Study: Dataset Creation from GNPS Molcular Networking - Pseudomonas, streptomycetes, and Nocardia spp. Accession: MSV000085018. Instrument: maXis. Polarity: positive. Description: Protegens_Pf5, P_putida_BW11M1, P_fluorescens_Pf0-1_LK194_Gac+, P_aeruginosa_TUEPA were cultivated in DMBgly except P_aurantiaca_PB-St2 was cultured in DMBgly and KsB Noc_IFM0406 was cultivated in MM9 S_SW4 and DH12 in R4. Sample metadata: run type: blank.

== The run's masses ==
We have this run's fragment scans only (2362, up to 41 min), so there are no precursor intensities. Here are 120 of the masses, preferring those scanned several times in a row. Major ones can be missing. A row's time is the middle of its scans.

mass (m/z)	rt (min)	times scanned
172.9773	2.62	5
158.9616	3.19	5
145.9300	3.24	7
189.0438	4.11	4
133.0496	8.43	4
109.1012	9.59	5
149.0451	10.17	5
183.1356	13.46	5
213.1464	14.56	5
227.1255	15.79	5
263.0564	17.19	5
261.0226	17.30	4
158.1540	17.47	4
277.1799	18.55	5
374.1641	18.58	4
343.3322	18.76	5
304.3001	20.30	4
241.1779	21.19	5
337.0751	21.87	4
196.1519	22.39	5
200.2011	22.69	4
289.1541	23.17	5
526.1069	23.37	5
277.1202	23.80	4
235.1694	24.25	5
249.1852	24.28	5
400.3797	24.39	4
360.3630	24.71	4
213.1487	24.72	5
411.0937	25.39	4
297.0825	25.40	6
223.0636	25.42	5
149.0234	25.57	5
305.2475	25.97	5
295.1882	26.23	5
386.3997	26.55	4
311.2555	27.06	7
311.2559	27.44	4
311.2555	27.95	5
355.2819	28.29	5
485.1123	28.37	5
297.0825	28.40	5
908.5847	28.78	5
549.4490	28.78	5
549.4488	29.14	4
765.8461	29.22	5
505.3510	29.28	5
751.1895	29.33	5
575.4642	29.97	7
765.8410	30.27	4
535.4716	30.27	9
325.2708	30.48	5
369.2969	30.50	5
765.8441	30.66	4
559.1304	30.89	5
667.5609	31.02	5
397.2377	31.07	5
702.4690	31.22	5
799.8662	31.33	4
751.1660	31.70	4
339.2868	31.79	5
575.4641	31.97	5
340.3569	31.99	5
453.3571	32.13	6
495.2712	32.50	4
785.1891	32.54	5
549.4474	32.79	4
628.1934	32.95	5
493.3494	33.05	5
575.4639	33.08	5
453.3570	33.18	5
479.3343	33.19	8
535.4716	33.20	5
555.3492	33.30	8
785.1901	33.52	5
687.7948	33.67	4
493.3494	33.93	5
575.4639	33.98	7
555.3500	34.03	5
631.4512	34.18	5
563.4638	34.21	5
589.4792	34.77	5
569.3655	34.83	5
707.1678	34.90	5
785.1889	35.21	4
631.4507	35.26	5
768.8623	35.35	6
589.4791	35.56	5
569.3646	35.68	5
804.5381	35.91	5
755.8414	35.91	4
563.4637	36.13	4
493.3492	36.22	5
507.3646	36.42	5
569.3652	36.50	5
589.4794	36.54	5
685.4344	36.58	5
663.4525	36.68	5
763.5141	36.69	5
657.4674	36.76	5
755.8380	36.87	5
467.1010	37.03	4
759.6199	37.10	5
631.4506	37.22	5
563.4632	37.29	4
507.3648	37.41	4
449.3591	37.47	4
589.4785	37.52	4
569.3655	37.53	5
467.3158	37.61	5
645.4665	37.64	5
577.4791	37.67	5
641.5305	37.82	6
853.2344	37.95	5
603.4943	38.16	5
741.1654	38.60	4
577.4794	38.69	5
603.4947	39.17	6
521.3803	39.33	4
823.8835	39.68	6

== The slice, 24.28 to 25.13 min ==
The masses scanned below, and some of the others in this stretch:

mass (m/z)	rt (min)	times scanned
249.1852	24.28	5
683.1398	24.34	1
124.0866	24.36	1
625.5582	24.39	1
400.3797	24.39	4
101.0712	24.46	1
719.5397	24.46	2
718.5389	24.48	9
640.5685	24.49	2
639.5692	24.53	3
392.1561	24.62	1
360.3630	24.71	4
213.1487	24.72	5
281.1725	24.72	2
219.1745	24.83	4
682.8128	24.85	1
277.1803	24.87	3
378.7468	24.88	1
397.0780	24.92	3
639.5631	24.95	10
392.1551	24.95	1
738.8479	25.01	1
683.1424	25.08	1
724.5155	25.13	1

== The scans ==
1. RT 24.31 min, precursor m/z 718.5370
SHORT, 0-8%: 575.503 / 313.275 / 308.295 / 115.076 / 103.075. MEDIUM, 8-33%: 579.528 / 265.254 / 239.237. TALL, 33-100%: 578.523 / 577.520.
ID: C39H77NO8P+; most likely C39H76NO8P as [M+H]+. No structure assigned. Likely class: Glycerophospholipids.
Fragment ions: 103.075 C5H11O2+ | 115.076 C6H11O2+ | 239.237 C16H31O+ | 265.254 C18H33O+ | 308.295 C20H38NO+ | 313.275 C19H37O3+ | 577.520 C37H69O4+

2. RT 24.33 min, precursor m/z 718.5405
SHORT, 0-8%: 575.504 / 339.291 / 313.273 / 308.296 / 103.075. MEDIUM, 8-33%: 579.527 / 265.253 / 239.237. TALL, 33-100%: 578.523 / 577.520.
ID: C39H77NO8P+; most likely C39H76NO8P as [M+H]+. No structure assigned. Likely class: Glycerophospholipids.
Fragment ions: 103.075 C5H11O2+ | 239.237 C16H31O+ | 265.253 C18H33O+ | 308.296 C20H38NO+ | 313.273 C19H37O3+ | 577.520 C37H69O4+

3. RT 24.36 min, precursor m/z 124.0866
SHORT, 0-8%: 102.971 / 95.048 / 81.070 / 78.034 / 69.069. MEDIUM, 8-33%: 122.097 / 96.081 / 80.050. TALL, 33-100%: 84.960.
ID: Best ion formula, uncertain: C6H10N3+. Much of the strong signal is not assigned to this ion.

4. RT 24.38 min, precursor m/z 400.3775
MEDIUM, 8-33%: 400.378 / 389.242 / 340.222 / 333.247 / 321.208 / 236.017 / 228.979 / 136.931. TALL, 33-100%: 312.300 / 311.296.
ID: Best ion formula, uncertain: C24H50NO3+.
Fragment ions: 311.296 C20H39O2+ (C4H11NO lost) | 400.378 precursor

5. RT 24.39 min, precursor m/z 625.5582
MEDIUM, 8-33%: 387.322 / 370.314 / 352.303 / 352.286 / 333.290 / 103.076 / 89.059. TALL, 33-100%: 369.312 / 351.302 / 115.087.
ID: Tentatively 5-amino-2-(9-undecanoyloxyhenicosanoylamino)pentanoic acid, CCCCCCCCCCCCC(CCCCCCCC(=O)NC(CCCN)C(=O)O)OC(=O)CCCCCCCCCC or a related isomer (C37H72N2O5, [M+H]+). Likely class: Carboxylic acids and derivatives.
Fragment ions: 103.076 C5H11O2+ | 115.087 C5H11N2O+ | 333.290 C21H37N2O+ | 351.302 C21H39N2O2+ | 352.286 C21H38NO3+ | 369.312 C21H41N2O3+ | 387.322 C21H43N2O4+

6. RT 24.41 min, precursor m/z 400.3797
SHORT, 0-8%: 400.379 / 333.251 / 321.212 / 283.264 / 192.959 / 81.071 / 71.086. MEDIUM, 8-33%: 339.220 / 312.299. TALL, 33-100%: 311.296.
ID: Best ion formula, uncertain: C24H50NO3+.
Fragment ions: 71.086 C5H11+ | 81.071 C6H9+ | 283.264 C18H35O2+ | 311.296 C20H39O2+ (C4H11NO lost) | 400.379 precursor

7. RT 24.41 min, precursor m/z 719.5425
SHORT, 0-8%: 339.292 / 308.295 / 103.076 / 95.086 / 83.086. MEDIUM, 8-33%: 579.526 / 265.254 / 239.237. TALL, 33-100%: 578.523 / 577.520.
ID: Probably PE 34:1, C39H76NO8P, as [M+H]+. The selected precursor is its M+1 isotope peak.

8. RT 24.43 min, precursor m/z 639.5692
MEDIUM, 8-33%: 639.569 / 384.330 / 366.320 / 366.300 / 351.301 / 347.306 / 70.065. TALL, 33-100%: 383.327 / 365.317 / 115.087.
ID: C38H75N2O5+; most likely C38H74N2O5 as [M+H]+. No structure assigned. Likely class: Carboxylic acids and derivatives.
Fragment ions: 70.065 C4H8N+ | 115.087 C5H11N2O+ | 347.306 C22H39N2O+ | 365.317 C22H41N2O2+ | 366.300 C22H40NO3+ | 383.327 C22H43N2O3+ | 639.569 precursor
Possible structures for C38H74N2O5 [M+H]+ (probability): CCCCCCCCCCCCCCCC(=O)OC(CCCCCCCCCCCCCC)CC(=O)NC(CCCN)C(=O)O: 0.18 | CC(C)CCCCCCCCCCCCC(=O)OC(CCCCCCCCCCCC(C)C)CC(=O)NC(CCCN)C(=O)O (in silico): 0.03 | none of these: 0.79

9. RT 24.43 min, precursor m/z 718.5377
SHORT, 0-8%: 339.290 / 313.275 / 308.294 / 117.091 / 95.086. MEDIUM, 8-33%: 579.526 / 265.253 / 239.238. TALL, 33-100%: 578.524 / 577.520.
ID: C39H77NO8P+; most likely C39H76NO8P as [M+H]+. No structure assigned. Likely class: Glycerophospholipids.
Fragment ions: 239.238 C16H31O+ | 265.253 C18H33O+ | 308.294 C20H38NO+ | 339.290 C21H39O3+ | 577.520 C37H69O4+

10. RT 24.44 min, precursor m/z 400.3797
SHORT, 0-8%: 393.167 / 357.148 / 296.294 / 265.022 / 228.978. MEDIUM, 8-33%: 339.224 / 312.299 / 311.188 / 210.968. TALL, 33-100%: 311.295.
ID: Best ion formula, uncertain: C24H50NO3+.
Fragment ions: 296.294 C19H38NO+ | 311.295 C20H39O2+ (C4H11NO lost)

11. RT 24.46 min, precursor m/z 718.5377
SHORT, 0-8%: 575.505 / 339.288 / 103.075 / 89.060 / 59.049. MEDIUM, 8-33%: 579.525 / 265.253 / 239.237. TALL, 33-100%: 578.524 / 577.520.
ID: C39H77NO8P+; most likely C39H76NO8P as [M+H]+. No structure assigned. Likely class: Glycerophospholipids.
Fragment ions: 59.049 C3H7O+ | 103.075 C5H11O2+ | 239.237 C16H31O+ | 265.253 C18H33O+ | 339.288 C21H39O3+ | 575.505 C37H67O4+ | 577.520 C37H69O4+

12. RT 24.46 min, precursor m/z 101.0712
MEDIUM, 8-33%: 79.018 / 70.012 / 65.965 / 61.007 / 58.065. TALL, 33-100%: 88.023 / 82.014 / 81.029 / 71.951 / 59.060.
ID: C4H9N2O+; most likely C4H8N2O as [M+H]+. No structure assigned. Much of the strong signal is not assigned to this ion.

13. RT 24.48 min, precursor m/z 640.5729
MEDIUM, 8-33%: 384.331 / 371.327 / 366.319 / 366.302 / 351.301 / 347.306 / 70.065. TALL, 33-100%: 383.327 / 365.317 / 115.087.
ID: C38H75N2O5+; most likely C38H74N2O5 as [M+H]+. No structure assigned. The selected precursor is its M+1 isotope peak.

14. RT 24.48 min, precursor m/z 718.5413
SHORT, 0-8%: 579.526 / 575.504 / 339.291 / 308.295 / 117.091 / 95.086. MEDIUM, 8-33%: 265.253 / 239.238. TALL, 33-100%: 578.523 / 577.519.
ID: C39H77NO8P+; most likely C39H76NO8P as [M+H]+. No structure assigned. Likely class: Glycerophospholipids.
Fragment ions: 239.238 C16H31O+ | 265.253 C18H33O+ | 308.295 C20H38NO+ | 577.519 C37H69O4+

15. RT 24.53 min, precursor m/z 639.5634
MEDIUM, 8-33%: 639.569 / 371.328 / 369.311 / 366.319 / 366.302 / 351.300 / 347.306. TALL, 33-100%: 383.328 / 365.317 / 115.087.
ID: C38H75N2O5+; most likely C38H74N2O5 as [M+H]+. No structure assigned. Likely class: Carboxylic acids and derivatives.
Fragment ions: 115.087 C5H11N2O+ | 347.306 C22H39N2O+ | 351.300 C21H39N2O2+ | 365.317 C22H41N2O2+ | 366.302 C22H40NO3+ | 369.311 C21H41N2O3+ | 371.328 C21H43N2O3+ | 383.328 C22H43N2O3+ | 639.569 precursor
Possible structures for C38H74N2O5 [M+H]+ (probability): CCCCCCCCCCCCCCCC(=O)OC(CCCCCCCCCCCCCC)CC(=O)NC(CCCN)C(=O)O: 0.18 | CC(C)CCCCCCCCCCCCC(=O)OC(CCCCCCCCCCCC(C)C)CC(=O)NC(CCCN)C(=O)O (in silico): 0.03 | none of these: 0.79

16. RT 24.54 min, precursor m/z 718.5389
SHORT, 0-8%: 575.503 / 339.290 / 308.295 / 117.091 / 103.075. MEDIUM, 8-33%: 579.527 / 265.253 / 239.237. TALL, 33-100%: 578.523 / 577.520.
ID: C39H77NO8P+; most likely C39H76NO8P as [M+H]+. No structure assigned. Likely class: Glycerophospholipids.
Fragment ions: 103.075 C5H11O2+ | 239.237 C16H31O+ | 265.253 C18H33O+ | 577.520 C37H69O4+

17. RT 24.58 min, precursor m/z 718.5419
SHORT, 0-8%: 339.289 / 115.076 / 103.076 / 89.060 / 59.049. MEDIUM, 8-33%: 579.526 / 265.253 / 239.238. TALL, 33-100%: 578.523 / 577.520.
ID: C39H77NO8P+; most likely C39H76NO8P as [M+H]+. No structure assigned. Likely class: Glycerophospholipids.
Fragment ions: 103.076 C5H11O2+ | 239.238 C16H31O+ | 265.253 C18H33O+ | 577.520 C37H69O4+

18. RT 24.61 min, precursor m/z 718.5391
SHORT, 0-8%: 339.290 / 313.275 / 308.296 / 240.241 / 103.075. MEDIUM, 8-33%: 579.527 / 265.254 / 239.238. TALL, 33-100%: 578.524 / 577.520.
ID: C39H77NO8P+; most likely C39H76NO8P as [M+H]+. No structure assigned. Likely class: Glycerophospholipids.
Fragment ions: 103.075 C5H11O2+ | 239.238 C16H31O+ | 265.254 C18H33O+ | 313.275 C19H37O3+ | 577.520 C37H69O4+

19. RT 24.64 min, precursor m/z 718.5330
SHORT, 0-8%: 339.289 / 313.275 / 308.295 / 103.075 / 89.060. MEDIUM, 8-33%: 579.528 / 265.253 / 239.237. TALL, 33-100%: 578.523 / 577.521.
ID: C39H77NO8P+; most likely C39H76NO8P as [M+H]+. No structure assigned. Likely class: Glycerophospholipids.
Fragment ions: 239.237 C16H31O+ | 265.253 C18H33O+ | 308.295 C20H38NO+ | 313.275 C19H37O3+ | 339.289 C21H39O3+ | 577.521 C37H69O4+

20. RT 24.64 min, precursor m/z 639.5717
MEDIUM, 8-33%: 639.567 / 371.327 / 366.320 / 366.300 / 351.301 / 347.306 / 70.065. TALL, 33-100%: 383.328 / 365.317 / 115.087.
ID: Tentatively CCCCCCCCCCCCCC(=O)OC(CCCCCCCCCC)CCCCCCCC(=O)NC(CCCN)C(=O)O or a related isomer (C38H74N2O5, [M+H]+). Likely class: Carboxylic acids and derivatives.
Fragment ions: 70.065 C4H8N+ | 115.087 C5H11N2O+ | 347.306 C22H39N2O+ | 365.317 C22H41N2O2+ | 366.300 C22H40NO3+ | 371.327 C21H43N2O3+ | 383.328 C22H43N2O3+ | 639.567 precursor

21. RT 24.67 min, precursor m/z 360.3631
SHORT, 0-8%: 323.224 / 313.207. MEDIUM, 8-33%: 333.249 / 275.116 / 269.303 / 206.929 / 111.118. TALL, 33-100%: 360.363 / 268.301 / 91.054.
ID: Tentatively Cetalkonium, CCCCCCCCCCCCCCCC[N+](C)(C)Cc1ccccc1 or a related isomer (C25H46N, [M]+). Likely class: Benzene and substituted derivatives.
Fragment ions: 91.054 C7H7+ | 111.118 C8H15+ | 268.301 C18H38N+ (C7H8 lost) | 360.363 precursor

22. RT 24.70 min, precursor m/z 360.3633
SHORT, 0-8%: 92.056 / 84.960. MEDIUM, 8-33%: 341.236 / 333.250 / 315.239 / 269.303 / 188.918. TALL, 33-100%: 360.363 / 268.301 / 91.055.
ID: Tentatively Cetalkonium, CCCCCCCCCCCCCCCC[N+](C)(C)Cc1ccccc1 or a related isomer (C25H46N, [M]+). Likely class: Benzene and substituted derivatives.
Fragment ions: 91.055 C7H7+ | 268.301 C18H38N+ (C7H8 lost) | 360.363 precursor

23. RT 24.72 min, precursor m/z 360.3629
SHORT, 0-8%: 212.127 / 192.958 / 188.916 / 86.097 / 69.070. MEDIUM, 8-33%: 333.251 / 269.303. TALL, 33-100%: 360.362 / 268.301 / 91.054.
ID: Tentatively Cetalkonium, CCCCCCCCCCCCCCCC[N+](C)(C)Cc1ccccc1 or a related isomer (C25H46N, [M]+). Likely class: Benzene and substituted derivatives.
Fragment ions: 69.070 C5H9+ | 86.097 C5H12N+ | 91.054 C7H7+ | 268.301 C18H38N+ (C7H8 lost) | 360.362 precursor

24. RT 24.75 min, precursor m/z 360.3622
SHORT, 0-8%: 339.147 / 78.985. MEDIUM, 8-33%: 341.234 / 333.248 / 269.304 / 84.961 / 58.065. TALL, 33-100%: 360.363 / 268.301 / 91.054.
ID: Tentatively Cetalkonium, CCCCCCCCCCCCCCCC[N+](C)(C)Cc1ccccc1 or a related isomer (C25H46N, [M]+). Likely class: Benzene and substituted derivatives.
Fragment ions: 58.065 C3H8N+ | 91.054 C7H7+ | 268.301 C18H38N+ (C7H8 lost) | 360.363 precursor

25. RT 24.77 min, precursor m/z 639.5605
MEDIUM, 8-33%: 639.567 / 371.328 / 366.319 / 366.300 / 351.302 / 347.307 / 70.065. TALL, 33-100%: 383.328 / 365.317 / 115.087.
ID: Tentatively CCCCCCCCCCCCCC(=O)OC(CCCCCCCCCC)CCCCCCCC(=O)NC(CCCN)C(=O)O or a related isomer (C38H74N2O5, [M+H]+). Likely class: Carboxylic acids and derivatives.
Fragment ions: 70.065 C4H8N+ | 115.087 C5H11N2O+ | 347.307 C22H39N2O+ | 365.317 C22H41N2O2+ | 366.300 C22H40NO3+ | 371.328 C21H43N2O3+ | 383.328 C22H43N2O3+ | 639.567 precursor

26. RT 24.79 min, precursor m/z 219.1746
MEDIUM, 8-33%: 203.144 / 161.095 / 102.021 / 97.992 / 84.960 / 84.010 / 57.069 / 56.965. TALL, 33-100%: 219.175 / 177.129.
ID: Best ion formula, uncertain: C15H23O+.

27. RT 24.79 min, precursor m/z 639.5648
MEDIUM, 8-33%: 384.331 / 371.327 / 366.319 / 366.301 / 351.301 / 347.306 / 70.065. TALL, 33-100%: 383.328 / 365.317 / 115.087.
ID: Tentatively CCCCCCCCCCCCCC(=O)OC(CCCCCCCCCC)CCCCCCCC(=O)NC(CCCN)C(=O)O or a related isomer (C38H74N2O5, [M+H]+). Likely class: Carboxylic acids and derivatives.
Fragment ions: 70.065 C4H8N+ | 115.087 C5H11N2O+ | 347.306 C22H39N2O+ | 365.317 C22H41N2O2+ | 366.301 C22H40NO3+ | 371.327 C21H43N2O3+ | 383.328 C22H43N2O3+

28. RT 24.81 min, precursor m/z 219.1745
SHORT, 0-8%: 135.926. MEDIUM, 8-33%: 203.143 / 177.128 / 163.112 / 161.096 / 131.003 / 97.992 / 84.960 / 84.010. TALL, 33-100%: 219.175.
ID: Best ion formula, uncertain: C15H23O+.

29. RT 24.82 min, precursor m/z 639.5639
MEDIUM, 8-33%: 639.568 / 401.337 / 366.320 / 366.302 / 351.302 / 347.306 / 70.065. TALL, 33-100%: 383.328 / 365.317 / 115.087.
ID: Tentatively CCCCCCCCCCCCCC(=O)OC(CCCCCCCCCC)CCCCCCCC(=O)NC(CCCN)C(=O)O or a related isomer (C38H74N2O5, [M+H]+). Likely class: Carboxylic acids and derivatives.
Fragment ions: 70.065 C4H8N+ | 115.087 C5H11N2O+ | 347.306 C22H39N2O+ | 365.317 C22H41N2O2+ | 366.302 C22H40NO3+ | 383.328 C22H43N2O3+ | 401.337 C22H45N2O4+ | 639.568 precursor

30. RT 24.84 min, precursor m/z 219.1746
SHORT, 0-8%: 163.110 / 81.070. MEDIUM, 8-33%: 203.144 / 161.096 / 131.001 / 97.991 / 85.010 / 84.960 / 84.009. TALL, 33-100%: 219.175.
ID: Best ion formula, uncertain: C15H23O+.

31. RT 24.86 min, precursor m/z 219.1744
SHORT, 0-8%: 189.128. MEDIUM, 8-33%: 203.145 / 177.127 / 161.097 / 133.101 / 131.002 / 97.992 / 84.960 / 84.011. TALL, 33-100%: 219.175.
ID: Best ion formula, uncertain: C15H23O+.

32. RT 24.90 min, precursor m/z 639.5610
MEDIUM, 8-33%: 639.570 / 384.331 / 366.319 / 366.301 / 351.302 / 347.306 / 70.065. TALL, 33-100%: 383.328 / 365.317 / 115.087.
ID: Tentatively CCCCCCCCCCCCCC(=O)OC(CCCCCCCCCC)CCCCCCCC(=O)NC(CCCN)C(=O)O or a related isomer (C38H74N2O5, [M+H]+). Likely class: Carboxylic acids and derivatives.
Fragment ions: 70.065 C4H8N+ | 115.087 C5H11N2O+ | 347.306 C22H39N2O+ | 365.317 C22H41N2O2+ | 366.301 C22H40NO3+ | 383.328 C22H43N2O3+ | 639.570 precursor

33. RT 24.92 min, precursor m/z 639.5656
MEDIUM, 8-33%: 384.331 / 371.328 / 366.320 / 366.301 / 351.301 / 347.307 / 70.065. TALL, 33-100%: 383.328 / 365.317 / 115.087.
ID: C38H75N2O5+; most likely C38H74N2O5 as [M+H]+. No structure assigned. Likely class: Carboxylic acids and derivatives.
Fragment ions: 70.065 C4H8N+ | 115.087 C5H11N2O+ | 347.307 C22H39N2O+ | 351.301 C21H39N2O2+ | 365.317 C22H41N2O2+ | 366.301 C22H40NO3+ | 371.328 C21H43N2O3+ | 383.328 C22H43N2O3+
Possible structures for C38H74N2O5 [M+H]+ (probability): CCCCCCCCCCCCCCCC(=O)OC(CCCCCCCCCCCCCC)CC(=O)NC(CCCN)C(=O)O: 0.18 | CC(C)CCCCCCCCCCCCC(=O)OC(CCCCCCCCCCCC(C)C)CC(=O)NC(CCCN)C(=O)O (in silico): 0.03 | none of these: 0.79

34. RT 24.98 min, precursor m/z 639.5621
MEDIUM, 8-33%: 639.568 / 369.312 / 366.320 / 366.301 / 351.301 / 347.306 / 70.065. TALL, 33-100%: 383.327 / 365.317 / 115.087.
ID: Tentatively CCCCCCCCCCCCCC(=O)OC(CCCCCCCCCC)CCCCCCCC(=O)NC(CCCN)C(=O)O or a related isomer (C38H74N2O5, [M+H]+). Likely class: Carboxylic acids and derivatives.
Fragment ions: 70.065 C4H8N+ | 115.087 C5H11N2O+ | 347.306 C22H39N2O+ | 365.317 C22H41N2O2+ | 366.301 C22H40NO3+ | 369.312 C21H41N2O3+ | 383.327 C22H43N2O3+ | 639.568 precursor

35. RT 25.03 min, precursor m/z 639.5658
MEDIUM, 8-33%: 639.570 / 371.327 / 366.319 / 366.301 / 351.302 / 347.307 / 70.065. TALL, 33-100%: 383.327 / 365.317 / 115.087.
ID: C38H75N2O5+; most likely C38H74N2O5 as [M+H]+. No structure assigned. Likely class: Carboxylic acids and derivatives.
Fragment ions: 70.065 C4H8N+ | 115.087 C5H11N2O+ | 347.307 C22H39N2O+ | 365.317 C22H41N2O2+ | 366.301 C22H40NO3+ | 371.327 C21H43N2O3+ | 383.327 C22H43N2O3+ | 639.570 precursor
Possible structures for C38H74N2O5 [M+H]+ (probability): CCCCCCCCCCCCCCCC(=O)OC(CCCCCCCCCCCCCC)CC(=O)NC(CCCN)C(=O)O: 0.18 | CC(C)CCCCCCCCCCCCC(=O)OC(CCCCCCCCCCCC(C)C)CC(=O)NC(CCCN)C(=O)O (in silico): 0.03 | none of these: 0.79

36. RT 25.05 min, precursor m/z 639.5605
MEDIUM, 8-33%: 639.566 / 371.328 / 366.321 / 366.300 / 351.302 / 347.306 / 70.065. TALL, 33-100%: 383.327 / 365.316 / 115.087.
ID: Tentatively CCCCCCCCCCCCCC(=O)OC(CCCCCCCCCC)CCCCCCCC(=O)NC(CCCN)C(=O)O or a related isomer (C38H74N2O5, [M+H]+). Likely class: Carboxylic acids and derivatives.
Fragment ions: 70.065 C4H8N+ | 115.087 C5H11N2O+ | 347.306 C22H39N2O+ | 365.316 C22H41N2O2+ | 366.300 C22H40NO3+ | 371.328 C21H43N2O3+ | 383.327 C22H43N2O3+ | 639.566 precursor

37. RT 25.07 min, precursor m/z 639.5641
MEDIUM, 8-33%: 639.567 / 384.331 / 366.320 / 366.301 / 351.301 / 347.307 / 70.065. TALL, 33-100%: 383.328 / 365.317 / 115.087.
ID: Tentatively CCCCCCCCCCCCCC(=O)OC(CCCCCCCCCC)CCCCCCCC(=O)NC(CCCN)C(=O)O or a related isomer (C38H74N2O5, [M+H]+). Likely class: Carboxylic acids and derivatives.
Fragment ions: 70.065 C4H8N+ | 115.087 C5H11N2O+ | 347.307 C22H39N2O+ | 365.317 C22H41N2O2+ | 366.301 C22H40NO3+ | 383.328 C22H43N2O3+ | 639.567 precursor

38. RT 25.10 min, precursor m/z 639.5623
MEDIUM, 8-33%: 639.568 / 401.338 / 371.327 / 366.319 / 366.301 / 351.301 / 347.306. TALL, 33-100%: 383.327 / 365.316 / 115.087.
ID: C38H75N2O5+; most likely C38H74N2O5 as [M+H]+. No structure assigned. Likely class: Carboxylic acids and derivatives.
Fragment ions: 115.087 C5H11N2O+ | 347.306 C22H39N2O+ | 365.316 C22H41N2O2+ | 366.301 C22H40NO3+ | 371.327 C21H43N2O3+ | 383.327 C22H43N2O3+ | 401.338 C22H45N2O4+ | 639.568 precursor
Possible structures for C38H74N2O5 [M+H]+ (probability): CCCCCCCCCCCCCCCC(=O)OC(CCCCCCCCCCCCCC)CC(=O)NC(CCCN)C(=O)O: 0.18 | CC(C)CCCCCCCCCCCCC(=O)OC(CCCCCCCCCCCC(C)C)CC(=O)NC(CCCN)C(=O)O (in silico): 0.03 | none of these: 0.79

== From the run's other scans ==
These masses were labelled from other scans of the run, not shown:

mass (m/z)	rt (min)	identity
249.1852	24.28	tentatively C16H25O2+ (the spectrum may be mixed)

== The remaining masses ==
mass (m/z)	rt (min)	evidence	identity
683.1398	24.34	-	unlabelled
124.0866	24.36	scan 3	tentatively C6H10N3+ (the spectrum may be mixed)
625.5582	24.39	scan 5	tentatively 5-amino-2-(9-undecanoyloxyhenicosanoylamino)pentanoic acid or an isomer, C37H72N2O5 [M+H]+
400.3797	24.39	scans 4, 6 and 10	tentatively C24H50NO3+
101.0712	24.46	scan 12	probably C4H8N2O [M+H]+ (the spectrum may be mixed)
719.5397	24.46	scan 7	perhaps an isotope peak of C39H77NO8P+
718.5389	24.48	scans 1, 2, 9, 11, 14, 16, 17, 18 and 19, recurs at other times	probably C39H76NO8P [M+H]+ (perhaps background, or a peak's tail)
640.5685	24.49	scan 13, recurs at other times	perhaps an isotope peak of C38H75N2O5+ (perhaps background, or a peak's tail)
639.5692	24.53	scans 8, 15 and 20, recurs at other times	tentatively CCCCCCCCCCCCCC(=O)OC(CCCCCCCCCC)CCCCCCCC(=O)NC(CCCN)C(=O)O or an isomer, C38H74N2O5 [M+H]+ (perhaps background, or a peak's tail)
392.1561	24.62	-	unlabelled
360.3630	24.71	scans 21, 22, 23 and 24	tentatively Cetalkonium or an isomer, C25H46N [M]+, usually a lab contaminant
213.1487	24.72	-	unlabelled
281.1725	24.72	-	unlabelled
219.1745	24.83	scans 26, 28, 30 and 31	tentatively C15H23O+
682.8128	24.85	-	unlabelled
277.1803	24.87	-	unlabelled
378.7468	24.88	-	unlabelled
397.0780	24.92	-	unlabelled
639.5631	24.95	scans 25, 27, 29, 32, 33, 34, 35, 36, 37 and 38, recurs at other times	tentatively CCCCCCCCCCCCCC(=O)OC(CCCCCCCCCC)CCCCCCCC(=O)NC(CCCN)C(=O)O or an isomer, C38H74N2O5 [M+H]+ (perhaps background, or a peak's tail)
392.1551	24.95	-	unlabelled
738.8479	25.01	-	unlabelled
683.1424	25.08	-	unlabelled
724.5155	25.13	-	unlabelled